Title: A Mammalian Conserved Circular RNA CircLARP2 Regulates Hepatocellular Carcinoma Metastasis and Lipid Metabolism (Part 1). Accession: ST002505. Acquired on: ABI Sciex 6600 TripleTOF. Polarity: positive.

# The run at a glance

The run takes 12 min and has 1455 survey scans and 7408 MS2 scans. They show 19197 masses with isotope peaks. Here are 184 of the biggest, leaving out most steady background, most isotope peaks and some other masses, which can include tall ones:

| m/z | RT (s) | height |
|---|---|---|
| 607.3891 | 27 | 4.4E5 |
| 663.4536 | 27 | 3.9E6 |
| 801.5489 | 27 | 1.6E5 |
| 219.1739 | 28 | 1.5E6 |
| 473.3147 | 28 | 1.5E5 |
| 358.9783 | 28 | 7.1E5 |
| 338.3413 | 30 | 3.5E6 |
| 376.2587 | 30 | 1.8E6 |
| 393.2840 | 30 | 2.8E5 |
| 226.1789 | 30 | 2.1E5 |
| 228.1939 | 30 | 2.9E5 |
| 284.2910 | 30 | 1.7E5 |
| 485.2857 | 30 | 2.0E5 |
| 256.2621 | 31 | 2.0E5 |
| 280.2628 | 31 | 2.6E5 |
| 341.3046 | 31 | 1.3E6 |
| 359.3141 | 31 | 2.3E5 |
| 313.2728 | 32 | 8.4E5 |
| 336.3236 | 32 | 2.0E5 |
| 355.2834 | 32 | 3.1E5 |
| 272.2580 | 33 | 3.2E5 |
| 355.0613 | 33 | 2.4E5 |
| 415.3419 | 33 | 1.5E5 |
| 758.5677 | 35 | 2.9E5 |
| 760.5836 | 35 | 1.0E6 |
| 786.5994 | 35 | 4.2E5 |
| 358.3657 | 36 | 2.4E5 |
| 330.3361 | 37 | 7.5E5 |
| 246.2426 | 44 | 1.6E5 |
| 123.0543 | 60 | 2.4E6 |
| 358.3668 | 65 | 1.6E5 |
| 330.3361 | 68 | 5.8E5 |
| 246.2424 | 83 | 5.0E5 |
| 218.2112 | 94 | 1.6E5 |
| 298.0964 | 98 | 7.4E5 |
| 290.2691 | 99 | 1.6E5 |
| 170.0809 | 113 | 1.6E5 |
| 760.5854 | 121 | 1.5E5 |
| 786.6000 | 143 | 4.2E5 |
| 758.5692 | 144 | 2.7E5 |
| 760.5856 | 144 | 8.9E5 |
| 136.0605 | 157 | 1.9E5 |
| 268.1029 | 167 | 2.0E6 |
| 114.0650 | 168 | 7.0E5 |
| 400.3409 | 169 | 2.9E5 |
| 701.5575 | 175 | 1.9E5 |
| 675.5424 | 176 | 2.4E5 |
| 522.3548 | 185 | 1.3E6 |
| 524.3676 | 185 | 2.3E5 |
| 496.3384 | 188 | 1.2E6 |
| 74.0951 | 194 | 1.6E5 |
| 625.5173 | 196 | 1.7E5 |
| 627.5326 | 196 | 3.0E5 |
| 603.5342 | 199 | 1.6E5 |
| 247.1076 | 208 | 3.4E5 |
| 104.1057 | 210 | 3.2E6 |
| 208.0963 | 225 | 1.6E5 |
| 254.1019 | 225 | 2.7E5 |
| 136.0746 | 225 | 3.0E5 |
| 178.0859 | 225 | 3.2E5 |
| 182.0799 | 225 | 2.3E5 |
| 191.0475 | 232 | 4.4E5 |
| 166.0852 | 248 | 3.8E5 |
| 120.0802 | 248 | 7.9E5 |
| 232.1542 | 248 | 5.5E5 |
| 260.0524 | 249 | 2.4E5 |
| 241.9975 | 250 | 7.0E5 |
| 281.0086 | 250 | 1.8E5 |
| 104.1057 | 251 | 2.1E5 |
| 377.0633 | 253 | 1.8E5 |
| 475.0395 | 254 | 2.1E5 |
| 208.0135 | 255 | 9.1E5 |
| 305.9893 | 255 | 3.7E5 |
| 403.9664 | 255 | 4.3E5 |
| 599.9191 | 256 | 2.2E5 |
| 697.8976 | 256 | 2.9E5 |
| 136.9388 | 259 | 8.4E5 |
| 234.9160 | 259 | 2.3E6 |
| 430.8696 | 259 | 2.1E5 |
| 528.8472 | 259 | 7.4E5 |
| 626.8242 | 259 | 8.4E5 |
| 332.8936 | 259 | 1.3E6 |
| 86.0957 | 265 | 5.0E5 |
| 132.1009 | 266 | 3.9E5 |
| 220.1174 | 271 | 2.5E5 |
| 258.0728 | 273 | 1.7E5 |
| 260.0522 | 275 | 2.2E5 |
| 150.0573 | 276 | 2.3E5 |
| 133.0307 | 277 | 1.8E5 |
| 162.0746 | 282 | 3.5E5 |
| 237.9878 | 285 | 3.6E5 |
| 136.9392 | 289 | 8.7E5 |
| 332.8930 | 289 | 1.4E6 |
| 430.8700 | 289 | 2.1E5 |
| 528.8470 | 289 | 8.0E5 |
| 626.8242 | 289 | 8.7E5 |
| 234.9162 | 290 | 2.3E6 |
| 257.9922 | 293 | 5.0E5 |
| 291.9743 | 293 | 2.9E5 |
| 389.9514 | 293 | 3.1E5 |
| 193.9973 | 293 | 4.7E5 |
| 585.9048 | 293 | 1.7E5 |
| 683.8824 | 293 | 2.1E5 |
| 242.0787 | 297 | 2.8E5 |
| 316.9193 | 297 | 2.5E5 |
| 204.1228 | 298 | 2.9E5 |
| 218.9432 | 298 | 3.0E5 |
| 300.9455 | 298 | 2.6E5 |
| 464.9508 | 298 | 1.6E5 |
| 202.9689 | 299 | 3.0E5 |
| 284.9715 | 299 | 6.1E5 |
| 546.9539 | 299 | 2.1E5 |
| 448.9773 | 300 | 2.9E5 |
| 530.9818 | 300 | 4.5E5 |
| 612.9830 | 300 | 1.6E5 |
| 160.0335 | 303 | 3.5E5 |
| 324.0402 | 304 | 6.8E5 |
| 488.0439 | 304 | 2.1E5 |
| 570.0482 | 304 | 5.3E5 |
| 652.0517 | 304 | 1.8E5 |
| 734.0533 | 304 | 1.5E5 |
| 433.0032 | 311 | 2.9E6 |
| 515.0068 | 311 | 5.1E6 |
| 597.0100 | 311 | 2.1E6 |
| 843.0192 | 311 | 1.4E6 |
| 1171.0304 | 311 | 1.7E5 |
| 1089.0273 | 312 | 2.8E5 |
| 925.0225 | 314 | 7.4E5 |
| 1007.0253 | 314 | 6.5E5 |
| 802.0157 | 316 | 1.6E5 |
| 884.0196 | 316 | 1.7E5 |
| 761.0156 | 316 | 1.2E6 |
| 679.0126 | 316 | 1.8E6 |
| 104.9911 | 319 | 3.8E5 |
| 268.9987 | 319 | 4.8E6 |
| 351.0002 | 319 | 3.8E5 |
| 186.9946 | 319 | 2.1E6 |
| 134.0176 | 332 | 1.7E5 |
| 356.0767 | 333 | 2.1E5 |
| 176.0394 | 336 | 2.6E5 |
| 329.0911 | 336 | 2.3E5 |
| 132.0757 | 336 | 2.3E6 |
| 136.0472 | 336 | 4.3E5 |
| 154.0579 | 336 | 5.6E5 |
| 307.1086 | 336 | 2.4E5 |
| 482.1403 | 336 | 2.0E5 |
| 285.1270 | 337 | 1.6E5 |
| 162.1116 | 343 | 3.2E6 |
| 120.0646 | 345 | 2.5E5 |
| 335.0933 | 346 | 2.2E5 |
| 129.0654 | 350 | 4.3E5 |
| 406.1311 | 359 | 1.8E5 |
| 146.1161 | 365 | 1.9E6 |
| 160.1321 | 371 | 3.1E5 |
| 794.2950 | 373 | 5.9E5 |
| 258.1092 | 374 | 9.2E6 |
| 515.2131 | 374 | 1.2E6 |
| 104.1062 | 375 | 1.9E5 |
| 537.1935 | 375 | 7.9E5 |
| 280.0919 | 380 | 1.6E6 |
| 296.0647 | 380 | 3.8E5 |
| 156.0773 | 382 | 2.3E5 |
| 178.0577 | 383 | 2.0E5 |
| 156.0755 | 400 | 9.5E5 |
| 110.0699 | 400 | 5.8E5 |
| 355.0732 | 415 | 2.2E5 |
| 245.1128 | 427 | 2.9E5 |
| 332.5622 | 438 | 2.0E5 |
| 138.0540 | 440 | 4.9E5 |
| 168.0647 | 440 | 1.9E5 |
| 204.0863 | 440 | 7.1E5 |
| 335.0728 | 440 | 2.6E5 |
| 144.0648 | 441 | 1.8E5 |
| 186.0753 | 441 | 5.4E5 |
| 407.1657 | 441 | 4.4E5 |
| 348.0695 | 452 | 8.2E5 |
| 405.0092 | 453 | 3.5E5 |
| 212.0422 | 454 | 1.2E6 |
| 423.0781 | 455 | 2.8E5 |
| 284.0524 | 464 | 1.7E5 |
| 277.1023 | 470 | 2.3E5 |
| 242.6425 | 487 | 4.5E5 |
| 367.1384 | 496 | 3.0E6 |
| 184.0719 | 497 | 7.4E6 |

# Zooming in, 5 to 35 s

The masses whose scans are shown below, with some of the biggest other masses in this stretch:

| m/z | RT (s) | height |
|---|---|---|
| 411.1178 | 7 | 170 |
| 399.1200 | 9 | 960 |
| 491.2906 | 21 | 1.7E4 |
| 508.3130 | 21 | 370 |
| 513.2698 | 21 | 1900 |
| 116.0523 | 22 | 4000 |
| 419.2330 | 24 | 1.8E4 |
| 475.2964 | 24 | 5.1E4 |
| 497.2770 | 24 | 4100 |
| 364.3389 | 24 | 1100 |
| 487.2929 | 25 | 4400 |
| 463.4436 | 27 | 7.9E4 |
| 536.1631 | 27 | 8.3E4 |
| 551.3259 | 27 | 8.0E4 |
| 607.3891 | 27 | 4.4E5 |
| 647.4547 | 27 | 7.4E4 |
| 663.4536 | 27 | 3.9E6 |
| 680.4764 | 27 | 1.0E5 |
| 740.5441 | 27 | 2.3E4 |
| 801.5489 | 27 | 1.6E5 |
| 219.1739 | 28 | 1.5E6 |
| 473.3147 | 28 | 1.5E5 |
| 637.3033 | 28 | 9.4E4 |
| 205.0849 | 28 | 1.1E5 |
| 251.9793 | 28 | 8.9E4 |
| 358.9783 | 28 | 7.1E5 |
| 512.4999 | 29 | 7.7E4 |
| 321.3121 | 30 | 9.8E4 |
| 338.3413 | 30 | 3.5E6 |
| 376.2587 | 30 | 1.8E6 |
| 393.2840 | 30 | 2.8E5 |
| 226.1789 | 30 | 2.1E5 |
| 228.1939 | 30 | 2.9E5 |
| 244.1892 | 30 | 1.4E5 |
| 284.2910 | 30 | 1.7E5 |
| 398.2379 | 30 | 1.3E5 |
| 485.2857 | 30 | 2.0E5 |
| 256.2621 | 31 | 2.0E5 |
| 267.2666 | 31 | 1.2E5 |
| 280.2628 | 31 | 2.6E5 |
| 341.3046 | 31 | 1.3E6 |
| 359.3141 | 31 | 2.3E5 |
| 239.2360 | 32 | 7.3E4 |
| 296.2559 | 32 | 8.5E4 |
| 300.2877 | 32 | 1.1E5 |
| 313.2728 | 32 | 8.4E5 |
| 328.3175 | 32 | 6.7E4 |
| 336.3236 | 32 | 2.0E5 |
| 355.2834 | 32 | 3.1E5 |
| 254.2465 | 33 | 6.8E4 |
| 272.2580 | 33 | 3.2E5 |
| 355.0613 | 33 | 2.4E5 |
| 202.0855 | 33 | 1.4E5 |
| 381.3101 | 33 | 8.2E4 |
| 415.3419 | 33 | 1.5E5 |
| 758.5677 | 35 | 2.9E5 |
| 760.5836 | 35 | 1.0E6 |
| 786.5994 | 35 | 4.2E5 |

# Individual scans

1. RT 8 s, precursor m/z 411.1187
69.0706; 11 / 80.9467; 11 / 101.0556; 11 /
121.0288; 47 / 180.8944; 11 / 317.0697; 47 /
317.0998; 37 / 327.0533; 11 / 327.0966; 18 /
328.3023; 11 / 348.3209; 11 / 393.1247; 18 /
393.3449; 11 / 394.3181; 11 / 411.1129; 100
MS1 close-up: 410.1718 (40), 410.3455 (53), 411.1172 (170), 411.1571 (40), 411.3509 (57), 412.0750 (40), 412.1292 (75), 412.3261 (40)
Small ions: 69.0706 C5H9+. Ranked ion formulas (unconfirmed): C21H19N2O7+, score 0.13. The spectrum may be mixed.

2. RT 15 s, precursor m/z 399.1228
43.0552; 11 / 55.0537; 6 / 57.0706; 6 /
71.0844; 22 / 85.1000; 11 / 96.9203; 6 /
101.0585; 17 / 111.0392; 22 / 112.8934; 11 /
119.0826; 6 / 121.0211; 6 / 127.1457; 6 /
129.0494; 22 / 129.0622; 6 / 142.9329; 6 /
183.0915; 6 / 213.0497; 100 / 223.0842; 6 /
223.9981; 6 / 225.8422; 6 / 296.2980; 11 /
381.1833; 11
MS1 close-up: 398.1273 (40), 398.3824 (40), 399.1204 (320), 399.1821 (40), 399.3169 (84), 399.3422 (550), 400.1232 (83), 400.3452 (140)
Small ions: 85.1000 C6H13+, 71.0844 C5H11+, 57.0706 C4H9+, 55.0537 C4H7+, 43.0552 C3H7+. The spectrum may be mixed.

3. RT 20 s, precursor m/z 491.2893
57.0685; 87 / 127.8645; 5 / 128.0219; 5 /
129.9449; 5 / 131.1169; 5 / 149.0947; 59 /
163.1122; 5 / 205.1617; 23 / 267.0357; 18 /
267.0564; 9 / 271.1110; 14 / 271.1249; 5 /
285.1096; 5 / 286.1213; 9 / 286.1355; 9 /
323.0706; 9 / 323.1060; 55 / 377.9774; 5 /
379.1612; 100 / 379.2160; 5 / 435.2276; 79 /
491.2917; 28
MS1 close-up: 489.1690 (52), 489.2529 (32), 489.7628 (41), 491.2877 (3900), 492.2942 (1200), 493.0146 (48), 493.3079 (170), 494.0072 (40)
Likely formula C28H43O5P ([M+H]+, ion C28H44O5P+). (p = 0.96).
Fragment ions:
491.2917: precursor
435.2276: C24H36O5P+ (loss of C4H8)
323.1060: C16H20O5P+ (loss of C12H24)
271.1110: C13H20O4P+
163.1122: C11H15O+
149.0947: C10H13O+
57.0685: C4H9+

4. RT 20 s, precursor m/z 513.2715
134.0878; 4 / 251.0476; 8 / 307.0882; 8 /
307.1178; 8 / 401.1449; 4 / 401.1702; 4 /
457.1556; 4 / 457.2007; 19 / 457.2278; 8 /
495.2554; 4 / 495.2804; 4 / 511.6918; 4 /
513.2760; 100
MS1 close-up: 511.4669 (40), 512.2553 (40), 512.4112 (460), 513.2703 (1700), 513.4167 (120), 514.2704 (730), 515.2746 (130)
Elutes with scan 3, and together they fit one molecule, C28H43O5P, as [M+H]+ there and [M+Na]+ here. The ion is then C28H43NaO5P+.

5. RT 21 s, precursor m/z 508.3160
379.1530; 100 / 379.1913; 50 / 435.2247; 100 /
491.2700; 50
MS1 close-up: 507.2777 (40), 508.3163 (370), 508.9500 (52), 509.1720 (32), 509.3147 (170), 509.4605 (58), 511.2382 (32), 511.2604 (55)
The ion is C28H47NO5P+. This ion alone may not settle the call. (p = 0.96).
Fragment ions:
435.2247: C24H36O5P+ (loss of C4H11N)

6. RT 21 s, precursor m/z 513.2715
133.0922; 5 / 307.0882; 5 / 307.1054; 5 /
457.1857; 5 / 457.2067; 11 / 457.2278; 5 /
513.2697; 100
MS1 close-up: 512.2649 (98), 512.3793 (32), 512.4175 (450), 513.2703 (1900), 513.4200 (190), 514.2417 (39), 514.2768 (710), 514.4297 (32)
Comes out with scan 3, and together they fit one molecule, C28H43O5P, as [M+H]+ there and [M+Na]+ here. That would make the ion C28H43NaO5P+.

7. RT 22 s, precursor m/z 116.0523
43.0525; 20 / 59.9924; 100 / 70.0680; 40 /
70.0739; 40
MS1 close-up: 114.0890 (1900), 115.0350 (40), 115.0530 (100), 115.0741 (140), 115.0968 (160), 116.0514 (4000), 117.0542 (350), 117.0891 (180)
Ion formula probably C5H10NS+. A better scan would help confirm this. Some main peaks are unassigned, so the spectrum may be mixed.

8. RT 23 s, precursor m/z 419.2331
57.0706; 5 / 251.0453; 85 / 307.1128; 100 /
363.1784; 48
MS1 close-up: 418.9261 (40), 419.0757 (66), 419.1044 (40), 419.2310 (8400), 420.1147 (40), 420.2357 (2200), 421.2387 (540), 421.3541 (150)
Ion formula probably C24H36O4P+. May be an in-source fragment. Some main peaks are unassigned, so the spectrum may be mixed.

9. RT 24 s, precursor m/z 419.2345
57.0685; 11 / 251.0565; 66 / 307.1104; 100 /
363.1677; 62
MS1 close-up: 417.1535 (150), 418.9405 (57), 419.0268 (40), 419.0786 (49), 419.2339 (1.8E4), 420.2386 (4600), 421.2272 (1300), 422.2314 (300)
Ion formula probably C24H36O4P+. May be an in-source fragment. Some main peaks are unassigned, so the spectrum may be mixed.

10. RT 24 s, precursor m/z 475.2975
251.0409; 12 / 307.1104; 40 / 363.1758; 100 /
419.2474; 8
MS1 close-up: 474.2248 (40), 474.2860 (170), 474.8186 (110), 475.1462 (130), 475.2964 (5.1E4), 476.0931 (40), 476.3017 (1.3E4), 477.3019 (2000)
The ion is C28H44O4P+. A better scan would help confirm this. Some main peaks are unassigned, so the spectrum may be mixed.

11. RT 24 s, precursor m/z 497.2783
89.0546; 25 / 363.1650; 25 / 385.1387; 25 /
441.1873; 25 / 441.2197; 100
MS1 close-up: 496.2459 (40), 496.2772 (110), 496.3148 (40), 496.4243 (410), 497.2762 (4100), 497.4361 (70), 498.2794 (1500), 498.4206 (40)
The ion is C28H43NaO4P+. This ion alone may not settle the call.

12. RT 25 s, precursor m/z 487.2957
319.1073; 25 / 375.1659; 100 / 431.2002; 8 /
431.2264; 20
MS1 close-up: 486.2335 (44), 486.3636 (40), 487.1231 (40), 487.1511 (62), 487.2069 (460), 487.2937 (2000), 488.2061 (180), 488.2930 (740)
Ion formula probably C29H44O4P+. A better scan would help confirm this. Some main peaks are unassigned, so the spectrum may be mixed.

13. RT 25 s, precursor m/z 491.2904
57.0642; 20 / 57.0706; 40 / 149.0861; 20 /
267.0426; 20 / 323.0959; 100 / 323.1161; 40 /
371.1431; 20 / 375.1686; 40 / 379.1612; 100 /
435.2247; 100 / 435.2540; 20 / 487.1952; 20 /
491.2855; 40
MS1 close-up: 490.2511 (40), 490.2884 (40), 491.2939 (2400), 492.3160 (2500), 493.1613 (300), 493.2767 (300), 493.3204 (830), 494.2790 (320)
The ion is C28H44O5P+. A better scan would help confirm this. Some main peaks are unassigned, so the spectrum may be mixed.

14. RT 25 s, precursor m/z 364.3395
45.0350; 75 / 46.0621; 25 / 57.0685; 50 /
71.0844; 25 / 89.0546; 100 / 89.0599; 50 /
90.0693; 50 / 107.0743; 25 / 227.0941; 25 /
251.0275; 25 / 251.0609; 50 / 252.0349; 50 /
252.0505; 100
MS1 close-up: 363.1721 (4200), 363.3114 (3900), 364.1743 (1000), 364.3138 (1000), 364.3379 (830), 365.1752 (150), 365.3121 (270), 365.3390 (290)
Ion formula probably C20H46NO4+. This ion alone may not settle the call. Some main peaks are unassigned, so the spectrum may be mixed. The spectrum may be mixed.

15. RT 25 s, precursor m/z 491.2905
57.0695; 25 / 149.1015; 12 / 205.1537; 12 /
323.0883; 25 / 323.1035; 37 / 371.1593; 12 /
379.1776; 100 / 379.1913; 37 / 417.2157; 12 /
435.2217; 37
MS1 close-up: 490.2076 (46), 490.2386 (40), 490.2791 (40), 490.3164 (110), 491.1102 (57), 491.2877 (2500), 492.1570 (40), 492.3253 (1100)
The ion is C28H44O5P+. A better scan would help confirm this. Some main peaks are unassigned, so the spectrum may be mixed.

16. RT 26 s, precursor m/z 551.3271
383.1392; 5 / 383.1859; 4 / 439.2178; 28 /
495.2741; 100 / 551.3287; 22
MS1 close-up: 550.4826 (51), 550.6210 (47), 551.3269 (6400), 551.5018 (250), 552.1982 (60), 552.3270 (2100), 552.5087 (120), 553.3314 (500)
Ion formula probably C34H48O4P+. A better scan would help confirm this. Some main peaks are unassigned, so the spectrum may be mixed.

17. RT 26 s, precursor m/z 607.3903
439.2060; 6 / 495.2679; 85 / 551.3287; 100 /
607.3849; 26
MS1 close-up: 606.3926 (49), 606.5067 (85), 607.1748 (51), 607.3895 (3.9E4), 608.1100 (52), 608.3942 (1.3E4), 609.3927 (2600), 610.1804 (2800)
Ion formula probably C38H56O4P+. (p = 0.70).
Fragment ions:
607.3849: precursor
551.3287: C34H48O4P+ (loss of C4H8)
495.2679: C30H40O4P+ (loss of C8H16)
439.2060: C26H32O4P+ (loss of C12H24)
Chance of each structure for C38H55O4P [M+H]+:
CC(C)(C)c1ccc(OP(=O)(Oc2ccc(C(C)(C)C)cc2C(C)(C)C)Oc2ccc(C(C)(C)C)cc2C(C)(C)C)cc1 (in silico): 0.14
other: 0.86

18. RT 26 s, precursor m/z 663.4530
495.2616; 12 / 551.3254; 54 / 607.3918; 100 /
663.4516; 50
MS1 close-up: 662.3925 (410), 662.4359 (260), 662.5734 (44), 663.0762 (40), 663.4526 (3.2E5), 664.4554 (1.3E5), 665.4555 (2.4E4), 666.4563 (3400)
[M+H]+ of C42H63O4P, probably Tris(2,4-di-tert-butylphenyl)phosphate, CC(C)(C)c1ccc(OP(=O)(Oc2ccc(C(C)(C)C)cc2C(C)(C)C)Oc2ccc(C(C)(C)C)cc2C(C)(C)C)c(C(C)(C)C)c1. (p = 0.78). Class: Organic phosphoric acids and derivatives.
Fragment ions:
663.4516: precursor
607.3918: C38H56O4P+ (loss of C4H8)
551.3254: C34H48O4P+ (loss of C8H16)
495.2616: C30H40O4P+ (loss of C12H24)
Chance of each structure for C42H63O4P [M+H]+:
Tris(2,4-di-tert-butylphenyl)phosphate, CC(C)(C)c1ccc(OP(=O)(Oc2ccc(C(C)(C)C)cc2C(C)(C)C)Oc2ccc(C(C)(C)C)cc2C(C)(C)C)c(C(C)(C)C)c1: 0.78
other: 0.22

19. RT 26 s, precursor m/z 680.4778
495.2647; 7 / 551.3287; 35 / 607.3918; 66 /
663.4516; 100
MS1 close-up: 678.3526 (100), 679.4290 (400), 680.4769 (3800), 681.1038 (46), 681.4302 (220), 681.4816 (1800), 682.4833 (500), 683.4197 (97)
Elutes with scan 18, and the two masses fit one molecule, C42H63O4P, as [M+H]+ there and [M+NH4]+ here. [M+NH4]+ of C42H63O4P, probably Tris(2,4-di-tert-butylphenyl)phosphate, CC(C)(C)c1ccc(OP(=O)(Oc2ccc(C(C)(C)C)cc2C(C)(C)C)Oc2ccc(C(C)(C)C)cc2C(C)(C)C)c(C(C)(C)C)c1. (p = 0.73). Class: Organic phosphoric acids and derivatives.
Fragment ions:
663.4516: C42H64O4P+ (loss of NH3)
607.3918: C38H56O4P+ (loss of C4H11N)
551.3287: C34H48O4P+ (loss of C8H19N)
495.2647: C30H40O4P+ (loss of C12H27N)
Chance of each structure for C42H63O4P [M+NH4]+:
Tris(2,4-di-tert-butylphenyl)phosphate, CC(C)(C)c1ccc(OP(=O)(Oc2ccc(C(C)(C)C)cc2C(C)(C)C)Oc2ccc(C(C)(C)C)cc2C(C)(C)C)c(C(C)(C)C)c1: 0.73
tris(3,5-ditert-butylphenyl) phosphate, CC(C)(C)c1cc(OP(=O)(Oc2cc(C(C)(C)C)cc(C(C)(C)C)c2)Oc2cc(C(C)(C)C)cc(C(C)(C)C)c2)cc(C(C)(C)C)c1: 0.04
other: 0.23

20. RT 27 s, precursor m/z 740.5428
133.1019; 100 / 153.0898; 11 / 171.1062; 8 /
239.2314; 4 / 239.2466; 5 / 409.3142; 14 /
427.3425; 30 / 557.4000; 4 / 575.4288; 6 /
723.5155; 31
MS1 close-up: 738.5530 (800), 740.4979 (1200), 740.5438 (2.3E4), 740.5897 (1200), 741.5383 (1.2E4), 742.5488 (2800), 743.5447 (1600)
Precursor loses NH3 to 723.5155. Small ions: 133.1019 C10H13+.

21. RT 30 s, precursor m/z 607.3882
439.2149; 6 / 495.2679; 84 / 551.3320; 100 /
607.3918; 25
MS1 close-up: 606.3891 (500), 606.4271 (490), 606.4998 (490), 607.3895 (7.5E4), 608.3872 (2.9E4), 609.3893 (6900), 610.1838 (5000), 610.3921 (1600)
Elutes with scan 18, which has this ion among its fragments, so it may be a piece broken off in the ion source. Without that clue: Likely formula C38H55O4P ([M+H]+, ion C38H56O4P+). A better scan would help confirm this. (p = 0.81).
Fragment ions:
607.3918: precursor
551.3320: C34H48O4P+ (loss of C4H8)
495.2679: C30H40O4P+ (loss of C8H16)
Chance of each structure for C38H55O4P [M+H]+:
CC(C)(C)c1ccc(OP(=O)(Oc2ccc(C(C)(C)C)cc2C(C)(C)C)Oc2ccc(C(C)(C)C)cc2C(C)(C)C)cc1 (in silico): 0.12
other: 0.88

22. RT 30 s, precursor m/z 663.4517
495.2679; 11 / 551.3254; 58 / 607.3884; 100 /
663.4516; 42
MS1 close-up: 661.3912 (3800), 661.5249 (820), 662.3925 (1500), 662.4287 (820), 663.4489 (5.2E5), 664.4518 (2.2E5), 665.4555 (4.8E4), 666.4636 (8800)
[M+H]+ of C42H63O4P, probably Tris(2,4-di-tert-butylphenyl)phosphate, CC(C)(C)c1ccc(OP(=O)(Oc2ccc(C(C)(C)C)cc2C(C)(C)C)Oc2ccc(C(C)(C)C)cc2C(C)(C)C)c(C(C)(C)C)c1. (p = 0.78). Class: Organic phosphoric acids and derivatives.
Fragment ions:
663.4516: precursor
607.3884: C38H56O4P+ (loss of C4H8)
551.3254: C34H48O4P+ (loss of C8H16)
495.2679: C30H40O4P+ (loss of C12H24)
Chance of each structure for C42H63O4P [M+H]+:
Tris(2,4-di-tert-butylphenyl)phosphate, CC(C)(C)c1ccc(OP(=O)(Oc2ccc(C(C)(C)C)cc2C(C)(C)C)Oc2ccc(C(C)(C)C)cc2C(C)(C)C)c(C(C)(C)C)c1: 0.78
other: 0.22

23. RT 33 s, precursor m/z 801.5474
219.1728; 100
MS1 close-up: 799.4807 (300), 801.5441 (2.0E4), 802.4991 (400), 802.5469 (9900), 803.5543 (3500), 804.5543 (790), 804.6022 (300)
[M+NH4]+ of C48H69N3O6; a weak lead is Irganox 3114, CC(C)(C)c1cc(Cn2c(=O)n(Cc3cc(C(C)(C)C)c(O)c(C(C)(C)C)c3)c(=O)n(Cc3cc(C(C)(C)C)c(O)c(C(C)(C)C)c3)c2=O)cc(C(C)(C)C)c1O or something close to it. (p = 0.51).
Fragment ions:
219.1728: C15H23O+
Chance of each structure for C48H69N3O6 [M+NH4]+:
Irganox 3114, CC(C)(C)c1cc(Cn2c(=O)n(Cc3cc(C(C)(C)C)c(O)c(C(C)(C)C)c3)c(=O)n(Cc3cc(C(C)(C)C)c(O)c(C(C)(C)C)c3)c2=O)cc(C(C)(C)C)c1O: 0.44
other: 0.56

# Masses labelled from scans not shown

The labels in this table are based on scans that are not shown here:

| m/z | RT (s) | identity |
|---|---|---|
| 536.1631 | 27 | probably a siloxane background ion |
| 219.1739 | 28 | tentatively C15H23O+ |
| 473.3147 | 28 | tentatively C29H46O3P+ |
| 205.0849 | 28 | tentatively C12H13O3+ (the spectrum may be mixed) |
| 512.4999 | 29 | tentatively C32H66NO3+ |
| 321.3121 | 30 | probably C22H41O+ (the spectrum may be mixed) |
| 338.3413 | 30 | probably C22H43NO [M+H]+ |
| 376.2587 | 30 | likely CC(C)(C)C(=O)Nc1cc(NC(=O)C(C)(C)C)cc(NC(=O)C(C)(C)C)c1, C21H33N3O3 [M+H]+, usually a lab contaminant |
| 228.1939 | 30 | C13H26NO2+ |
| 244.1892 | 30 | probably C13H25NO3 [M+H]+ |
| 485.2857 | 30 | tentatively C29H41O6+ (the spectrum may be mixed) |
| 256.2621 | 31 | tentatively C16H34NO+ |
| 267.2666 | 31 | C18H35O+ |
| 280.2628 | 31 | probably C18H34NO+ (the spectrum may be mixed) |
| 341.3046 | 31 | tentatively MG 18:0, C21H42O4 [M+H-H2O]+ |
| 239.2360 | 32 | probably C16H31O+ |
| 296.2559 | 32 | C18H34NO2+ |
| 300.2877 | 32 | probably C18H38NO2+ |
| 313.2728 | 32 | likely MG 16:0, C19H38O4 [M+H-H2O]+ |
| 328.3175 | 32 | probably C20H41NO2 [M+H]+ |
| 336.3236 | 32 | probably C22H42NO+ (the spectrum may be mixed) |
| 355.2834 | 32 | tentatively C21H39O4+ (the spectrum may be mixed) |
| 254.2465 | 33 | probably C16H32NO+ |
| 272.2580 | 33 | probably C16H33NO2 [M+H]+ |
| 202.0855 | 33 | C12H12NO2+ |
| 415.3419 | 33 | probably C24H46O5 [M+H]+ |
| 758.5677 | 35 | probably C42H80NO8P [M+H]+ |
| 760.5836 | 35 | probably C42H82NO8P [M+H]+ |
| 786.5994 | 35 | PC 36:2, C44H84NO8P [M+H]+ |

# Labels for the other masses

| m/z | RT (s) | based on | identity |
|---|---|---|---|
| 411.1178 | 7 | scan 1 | no label |
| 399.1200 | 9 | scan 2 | no label |
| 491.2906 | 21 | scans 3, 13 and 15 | probably C28H43O5P [M+H]+ |
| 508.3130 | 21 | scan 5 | probably C28H47NO5P+ |
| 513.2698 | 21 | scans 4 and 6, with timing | probably [M+Na]+ of the molecule that gives 491.2906 (C28H43O5P) |
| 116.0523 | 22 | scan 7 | tentatively C5H10NS+ (the spectrum may be mixed) |
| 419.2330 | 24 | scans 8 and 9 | tentatively C24H36O4P+ (the spectrum may be mixed) |
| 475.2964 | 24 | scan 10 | probably C28H44O4P+ (the spectrum may be mixed) |
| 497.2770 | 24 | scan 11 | probably C28H43NaO4P+ |
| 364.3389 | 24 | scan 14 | tentatively C20H46NO4+ (the spectrum may be mixed) |
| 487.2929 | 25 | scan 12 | tentatively C29H44O4P+ (the spectrum may be mixed) |
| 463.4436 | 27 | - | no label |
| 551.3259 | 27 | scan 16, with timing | C34H48O4P+, probably an in-source fragment of the molecule that gives 663.4536 (likely Tris(2,4-di-tert-butylphenyl)phosphate), usually a lab contaminant |
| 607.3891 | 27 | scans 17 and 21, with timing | C38H56O4P+, probably an in-source fragment of the molecule that gives 663.4536 (likely Tris(2,4-di-tert-butylphenyl)phosphate), usually a lab contaminant |
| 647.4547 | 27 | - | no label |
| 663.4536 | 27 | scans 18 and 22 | likely Tris(2,4-di-tert-butylphenyl)phosphate, C42H63O4P [M+H]+, usually a lab contaminant |
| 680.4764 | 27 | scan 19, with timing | probably [M+NH4]+ of the molecule that gives 663.4536 (likely Tris(2,4-di-tert-butylphenyl)phosphate), usually a lab contaminant |
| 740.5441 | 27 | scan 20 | no label |
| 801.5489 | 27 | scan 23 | tentatively Irganox 3114 or an isomer, C48H69N3O6 [M+NH4]+, usually a lab contaminant |
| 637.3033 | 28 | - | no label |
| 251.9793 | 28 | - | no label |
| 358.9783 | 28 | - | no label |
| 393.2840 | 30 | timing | probably [M+NH4]+ of the molecule that gives 376.2587 (C21H33N3O3), usually a lab contaminant |
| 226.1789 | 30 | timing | probably [M+H-H2O]+ of the molecule that gives 244.1892 (C13H25NO3) |
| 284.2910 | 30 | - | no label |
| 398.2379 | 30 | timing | probably [M+Na]+ of the molecule that gives 376.2587 (C21H33N3O3), usually a lab contaminant |
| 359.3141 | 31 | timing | probably [M+H]+ of the molecule that gives 341.3046 (tentatively MG 18:0) |
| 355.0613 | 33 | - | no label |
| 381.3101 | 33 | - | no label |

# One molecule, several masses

- At 21 s, 2 masses probably come from one molecule, C28H43O5P: 491.2906 [M+H]+ and 513.2698 [M+Na]+.
- At 27 s, 4 masses probably come from one molecule, likely Tris(2,4-di-tert-butylphenyl)phosphate (C42H63O4P), usually a lab contaminant: 663.4536 [M+H]+, 680.4764 [M+NH4]+, 551.3259 fragment and 607.3891 fragment.
- At 30 s, 3 masses probably come from one molecule, likely CC(C)(C)C(=O)Nc1cc(NC(=O)C(C)(C)C)cc(NC(=O)C(C)(C)C)c1 (C21H33N3O3), usually a lab contaminant: 376.2587 [M+H]+, 398.2379 [M+Na]+ and 393.2840 [M+NH4]+.
- At 30 s, 2 masses probably come from one molecule, C13H25NO3: 244.1892 [M+H]+ and 226.1789 [M+H-H2O]+.
- At 31 s, 2 masses probably come from one molecule, tentatively MG 18:0 (C21H42O4): 341.3046 [M+H-H2O]+ and 359.3141 [M+H]+.